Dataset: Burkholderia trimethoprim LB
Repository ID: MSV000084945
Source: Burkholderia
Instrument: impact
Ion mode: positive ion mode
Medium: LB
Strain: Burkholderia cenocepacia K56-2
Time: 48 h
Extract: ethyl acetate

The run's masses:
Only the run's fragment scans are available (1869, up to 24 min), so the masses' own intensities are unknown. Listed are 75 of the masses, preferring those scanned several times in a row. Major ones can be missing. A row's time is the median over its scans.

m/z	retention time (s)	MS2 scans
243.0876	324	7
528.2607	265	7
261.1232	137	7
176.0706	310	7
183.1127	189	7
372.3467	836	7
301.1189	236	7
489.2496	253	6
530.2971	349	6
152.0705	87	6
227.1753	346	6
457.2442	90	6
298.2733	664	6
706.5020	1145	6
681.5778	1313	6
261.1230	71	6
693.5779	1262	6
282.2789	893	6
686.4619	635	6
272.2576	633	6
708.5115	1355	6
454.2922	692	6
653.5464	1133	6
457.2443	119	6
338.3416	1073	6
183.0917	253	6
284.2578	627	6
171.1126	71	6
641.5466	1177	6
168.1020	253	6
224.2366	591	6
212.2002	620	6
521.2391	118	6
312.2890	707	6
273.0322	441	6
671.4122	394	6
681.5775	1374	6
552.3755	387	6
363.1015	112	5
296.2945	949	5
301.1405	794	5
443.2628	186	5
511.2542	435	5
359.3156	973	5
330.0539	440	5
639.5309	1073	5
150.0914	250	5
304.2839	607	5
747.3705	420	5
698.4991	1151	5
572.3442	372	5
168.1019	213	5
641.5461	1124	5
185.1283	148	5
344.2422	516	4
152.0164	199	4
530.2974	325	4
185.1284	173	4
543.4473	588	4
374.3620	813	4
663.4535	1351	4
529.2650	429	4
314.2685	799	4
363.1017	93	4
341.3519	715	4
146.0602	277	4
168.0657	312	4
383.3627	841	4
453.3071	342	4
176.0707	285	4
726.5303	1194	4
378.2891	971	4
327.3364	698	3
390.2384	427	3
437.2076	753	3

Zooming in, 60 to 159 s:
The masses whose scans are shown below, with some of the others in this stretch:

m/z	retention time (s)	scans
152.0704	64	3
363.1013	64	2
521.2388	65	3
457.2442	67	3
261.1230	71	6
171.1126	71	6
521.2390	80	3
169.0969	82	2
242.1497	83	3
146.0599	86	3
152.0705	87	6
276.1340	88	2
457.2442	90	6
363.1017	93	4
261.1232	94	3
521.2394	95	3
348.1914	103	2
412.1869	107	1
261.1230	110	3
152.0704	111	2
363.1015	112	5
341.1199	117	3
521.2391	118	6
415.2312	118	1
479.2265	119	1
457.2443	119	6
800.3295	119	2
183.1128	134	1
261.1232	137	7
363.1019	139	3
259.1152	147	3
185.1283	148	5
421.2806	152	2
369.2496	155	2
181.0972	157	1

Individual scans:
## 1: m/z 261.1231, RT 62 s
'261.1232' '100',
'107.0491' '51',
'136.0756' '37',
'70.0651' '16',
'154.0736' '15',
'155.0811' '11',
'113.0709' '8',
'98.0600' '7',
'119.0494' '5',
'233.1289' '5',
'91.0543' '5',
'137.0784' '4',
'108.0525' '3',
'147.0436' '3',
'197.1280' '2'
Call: [M+H]+, C14H16N2O3, O=C1C(Cc2ccc(O)cc2)N=C(O)C2CCCN12, cyclo(tyrosyl-prolyl) [level 2].
Fragment ions:
  70.0651 C4H8N+ pyrrolinium (proline/pyrrolidine immonium)
  91.0543 C7H7+ benzyl/tropylium
  98.0600 C5H8NO+
  107.0491 C7H7O+ hydroxybenzyl
  113.0709 C5H9N2O+
  119.0494 C8H7O+
  136.0756 C8H10NO+ tyrosine immonium
  147.0436 C9H7O2+
  154.0736 C7H10N2O2+•
  155.0811 C7H11N2O2+
  233.1289 C13H17N2O2+

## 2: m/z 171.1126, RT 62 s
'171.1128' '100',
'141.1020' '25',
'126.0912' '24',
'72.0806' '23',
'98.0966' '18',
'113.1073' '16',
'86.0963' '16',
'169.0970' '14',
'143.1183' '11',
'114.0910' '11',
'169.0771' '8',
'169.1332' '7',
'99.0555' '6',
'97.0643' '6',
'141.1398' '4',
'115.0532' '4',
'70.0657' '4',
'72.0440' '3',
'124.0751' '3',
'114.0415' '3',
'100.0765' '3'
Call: C8H15N2O2+; most likely C8H14N2O2 as [M+H]+. No structure assigned. Confidence 0.94.
Fragment ions:
  70.0657 C4H8N+
  72.0440 C3H6NO+
  72.0806 C4H10N+
  86.0963 C5H12N+
  97.0643 C6H9O+
  98.0966 C6H12N+
  99.0555 C4H7N2O+
  100.0765 C5H10NO+
  113.1073 C6H13N2+
  114.0910 C6H12NO+
  124.0751 C7H10NO+
  126.0912 C7H12NO+
  141.1020 C7H13N2O+
  143.1183 C7H15N2O+
  171.1128 C8H15N2O2+ precursor

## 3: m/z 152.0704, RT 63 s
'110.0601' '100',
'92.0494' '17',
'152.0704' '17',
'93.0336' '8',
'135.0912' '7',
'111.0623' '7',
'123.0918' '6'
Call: Composition C8H10NO2+; not identified further. Confidence 1.00.
Fragment ions:
  92.0494 C6H6N+
  93.0336 C6H5O+
  110.0601 C6H8NO+
  152.0704 C8H10NO2+ precursor

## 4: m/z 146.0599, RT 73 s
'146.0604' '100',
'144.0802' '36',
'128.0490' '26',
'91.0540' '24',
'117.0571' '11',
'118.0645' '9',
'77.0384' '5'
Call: Best ion formula, uncertain: C9H8NO+. A better scan would help confirm this. Confidence 0.82.
Fragment ions:
  77.0384 C6H5+
  91.0540 C7H7+
  117.0571 C8H7N+•
  118.0645 C8H8N+
  128.0490 C9H6N+
  146.0604 C9H8NO+ precursor

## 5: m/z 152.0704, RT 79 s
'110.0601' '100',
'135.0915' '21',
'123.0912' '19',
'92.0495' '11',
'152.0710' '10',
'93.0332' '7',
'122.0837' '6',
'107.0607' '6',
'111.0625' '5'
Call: C8H10NO2+; most likely C8H9NO2 as [M+H]+. No structure assigned. A better scan would help confirm this. Confidence 0.81.
Chance of each structure for C8H9NO2 [M+H]+:
  N-[(E)-2-(furan-3-yl)ethenyl]acetamide, CC(=O)NC=Cc1ccoc1, p=9%
  3-Acetamidophenol, CC(=O)Nc1cccc(O)c1, p=3%
  other, p=88%
Fragment ions:
  92.0495 C6H6N+
  93.0332 C6H5O+
  110.0601 C6H8NO+
  152.0710 C8H10NO2+ precursor

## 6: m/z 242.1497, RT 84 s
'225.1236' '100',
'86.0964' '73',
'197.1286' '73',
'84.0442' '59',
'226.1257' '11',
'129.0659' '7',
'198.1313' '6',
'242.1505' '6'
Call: Tentatively CC(C)CC1NC(=O)C(CCC(N)=O)NC1=O or a related isomer (C11H19N3O3, [M+H]+). Confidence 0.63.
Fragment ions:
  84.0442 C4H6NO+
  86.0964 C5H12N+
  129.0659 C5H9N2O2+
  197.1286 C10H17N2O2+
  225.1236 C11H17N2O3+
  242.1505 C11H20N3O3+ precursor

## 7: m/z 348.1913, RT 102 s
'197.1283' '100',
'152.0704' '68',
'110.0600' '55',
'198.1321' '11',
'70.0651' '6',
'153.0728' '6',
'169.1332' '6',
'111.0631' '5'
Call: C16H27N3NaO4+; most likely C16H27N3O4 as [M+Na]+. No structure assigned. A better scan would help confirm this. Confidence 0.75.
Chance of each structure for C16H27N3O4 [M+Na]+:
  Ile-Pro-Pro, CCC(C)C(N)C(=O)N1CCCC1C(=O)N1CCCC1C(=O)O, p=13%
  Leu-Pro-Pro, CC(C)CC(N)C(=O)N1CCCC1C(=O)N1CCCC1C(=O)O, p=3%
  other, p=84%
Fragment ions:
  70.0651 C4H8N+
  110.0600 C6H8NO+
  152.0704 C8H10NO2+
  169.1332 C9H17N2O+
  197.1283 C10H17N2O2+

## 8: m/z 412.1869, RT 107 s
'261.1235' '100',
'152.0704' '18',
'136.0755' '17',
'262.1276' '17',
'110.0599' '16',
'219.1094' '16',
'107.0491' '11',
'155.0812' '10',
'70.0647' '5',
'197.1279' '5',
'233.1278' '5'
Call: C22H26N3O5+; most likely C22H25N3O5 as [M+H]+. No structure assigned. Confidence 0.87.
Fragment ions:
  70.0647 C4H8N+
  107.0491 C7H7O+
  110.0599 C6H8NO+
  136.0755 C8H10NO+
  152.0704 C8H10NO2+
  155.0812 C7H11N2O2+
  197.1279 C10H17N2O2+
  233.1278 C13H17N2O2+
  261.1235 C14H17N2O3+

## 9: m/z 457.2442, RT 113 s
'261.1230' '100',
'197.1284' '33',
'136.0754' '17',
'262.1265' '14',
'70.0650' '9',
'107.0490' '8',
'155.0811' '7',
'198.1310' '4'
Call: Tentatively Mabetailiamide, CC(C)C1NC(=O)C2CCCN2C(=O)C(Cc2ccc(O)cc2)NC(=O)C2CCCN2C1=O or a related isomer (C24H32N4O5, [M+H]+). Confidence 0.60.
Fragment ions:
  70.0650 C4H8N+
  107.0490 C7H7O+
  136.0754 C8H10NO+
  155.0811 C7H11N2O2+
  197.1284 C10H17N2O2+
  261.1230 C14H17N2O3+

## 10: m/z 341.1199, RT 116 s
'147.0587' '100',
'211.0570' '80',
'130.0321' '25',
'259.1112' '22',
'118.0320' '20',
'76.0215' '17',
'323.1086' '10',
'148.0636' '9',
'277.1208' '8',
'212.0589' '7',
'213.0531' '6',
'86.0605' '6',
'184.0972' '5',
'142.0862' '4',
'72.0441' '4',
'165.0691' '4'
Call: Precursor loses H2O to 323.1086. Fragments with one fitting formula: 86.0605 C4H8NO+.

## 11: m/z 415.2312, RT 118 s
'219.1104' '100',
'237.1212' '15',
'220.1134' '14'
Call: Best ion formula, uncertain: C20H32N4NaO4+. Confidence 0.64.
Fragment ions:
  219.1104 C10H16N2NaO2+
  237.1212 C10H18N2NaO3+

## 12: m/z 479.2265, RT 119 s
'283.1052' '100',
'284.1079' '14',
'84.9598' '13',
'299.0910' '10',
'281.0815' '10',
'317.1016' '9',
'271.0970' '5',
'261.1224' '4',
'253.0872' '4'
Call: Appears at about the same time as scan 9, and the two masses fit one molecule, C24H32N4O5, as [M+H]+ there and [M+Na]+ here. That would make the ion C24H32N4NaO5+.
Fragment ions:
  253.0872 C16H13O3+
  281.0815 C17H13O4+
  299.0910 C17H15O5+
  317.1016 C16H14N4NaO2+

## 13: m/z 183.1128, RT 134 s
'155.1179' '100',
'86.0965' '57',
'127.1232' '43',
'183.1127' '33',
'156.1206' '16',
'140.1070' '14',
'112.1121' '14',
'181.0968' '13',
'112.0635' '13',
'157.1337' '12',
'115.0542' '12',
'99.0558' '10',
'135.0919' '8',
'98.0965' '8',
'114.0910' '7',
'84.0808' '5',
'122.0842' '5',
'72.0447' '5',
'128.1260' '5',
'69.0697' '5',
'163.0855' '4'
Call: C9H15N2O2+; most likely C9H14N2O2 as [M+H]+. No structure assigned. A better scan would help confirm this. Confidence 0.73.
Fragment ions:
  69.0697 C5H9+
  72.0447 C3H6NO+
  84.0808 C5H10N+
  86.0965 C5H12N+
  98.0965 C6H12N+
  99.0558 C4H7N2O+
  112.1121 C7H14N+
  114.0910 C6H12NO+
  127.1232 C7H15N2+
  135.0919 C8H11N2+
  140.1070 C8H14NO+
  155.1179 C8H15N2O+
  183.1127 C9H15N2O2+ precursor

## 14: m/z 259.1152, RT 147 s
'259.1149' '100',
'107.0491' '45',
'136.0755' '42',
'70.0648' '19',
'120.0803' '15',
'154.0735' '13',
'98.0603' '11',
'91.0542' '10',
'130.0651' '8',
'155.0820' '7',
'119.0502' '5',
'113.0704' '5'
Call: Fragments with one fitting formula: 130.0651 C9H8N+, 120.0803 C8H10N+, 113.0704 C5H9N2O+, 98.0603 C5H8NO+, 91.0542 C7H7+, 70.0648 C4H8N+. Commonly read as 130.0651 (indole methylene), 120.0803 (phenylalanine immonium), 91.0542 (benzyl or tropylium), though other structures fit.

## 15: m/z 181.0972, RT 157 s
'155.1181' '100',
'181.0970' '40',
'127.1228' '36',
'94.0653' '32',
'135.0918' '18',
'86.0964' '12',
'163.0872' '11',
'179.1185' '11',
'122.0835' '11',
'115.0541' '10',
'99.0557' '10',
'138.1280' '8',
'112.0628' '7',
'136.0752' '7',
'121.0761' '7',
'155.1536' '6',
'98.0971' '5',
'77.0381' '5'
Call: Best ion formula, uncertain: C9H13N2O2+.

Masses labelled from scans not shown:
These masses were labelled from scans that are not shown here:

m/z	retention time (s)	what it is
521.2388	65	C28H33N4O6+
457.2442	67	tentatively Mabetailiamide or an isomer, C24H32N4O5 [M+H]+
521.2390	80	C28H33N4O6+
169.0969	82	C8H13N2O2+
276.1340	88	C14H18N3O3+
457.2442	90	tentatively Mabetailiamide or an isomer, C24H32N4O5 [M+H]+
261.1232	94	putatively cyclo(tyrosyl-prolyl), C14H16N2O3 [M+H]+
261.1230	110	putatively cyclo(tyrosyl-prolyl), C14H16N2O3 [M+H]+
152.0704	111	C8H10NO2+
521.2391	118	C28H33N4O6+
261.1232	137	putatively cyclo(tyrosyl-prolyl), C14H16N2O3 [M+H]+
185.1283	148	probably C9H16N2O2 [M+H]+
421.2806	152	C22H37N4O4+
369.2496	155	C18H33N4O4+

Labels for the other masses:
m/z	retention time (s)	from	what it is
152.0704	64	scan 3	C8H10NO2+
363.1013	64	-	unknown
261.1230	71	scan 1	putatively cyclo(tyrosyl-prolyl), C14H16N2O3 [M+H]+
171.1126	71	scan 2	probably C8H14N2O2 [M+H]+
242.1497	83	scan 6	tentatively CC(C)CC1NC(=O)C(CCC(N)=O)NC1=O or an isomer, C11H19N3O3 [M+H]+
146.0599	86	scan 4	tentatively C9H8NO+
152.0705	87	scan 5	probably C8H9NO2 [M+H]+
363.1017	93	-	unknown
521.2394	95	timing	probably [2M+H]+ of the molecule that gives 261.1232 (putatively cyclo(tyrosyl-prolyl))
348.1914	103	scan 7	probably C16H27N3O4 [M+Na]+
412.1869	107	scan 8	probably C22H25N3O5 [M+H]+
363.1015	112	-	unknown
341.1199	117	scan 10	unknown
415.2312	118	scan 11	tentatively C20H32N4NaO4+
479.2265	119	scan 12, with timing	probably [M+Na]+ of the molecule that gives 457.2443 (tentatively Mabetailiamide or an isomer)
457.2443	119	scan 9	tentatively Mabetailiamide or an isomer, C24H32N4O5 [M+H]+
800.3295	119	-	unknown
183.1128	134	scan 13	probably C9H14N2O2 [M+H]+
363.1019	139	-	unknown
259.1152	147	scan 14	unknown
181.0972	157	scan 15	tentatively C9H13N2O2+

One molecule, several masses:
- At 94 s, 2 masses probably come from one molecule, putatively cyclo(tyrosyl-prolyl) (C14H16N2O3): 261.1232 [M+H]+ and 521.2394 [2M+H]+.
- At 119 s, 2 masses probably come from one molecule, tentatively Mabetailiamide or an isomer (C24H32N4O5): 457.2443 [M+H]+ and 479.2265 [M+Na]+.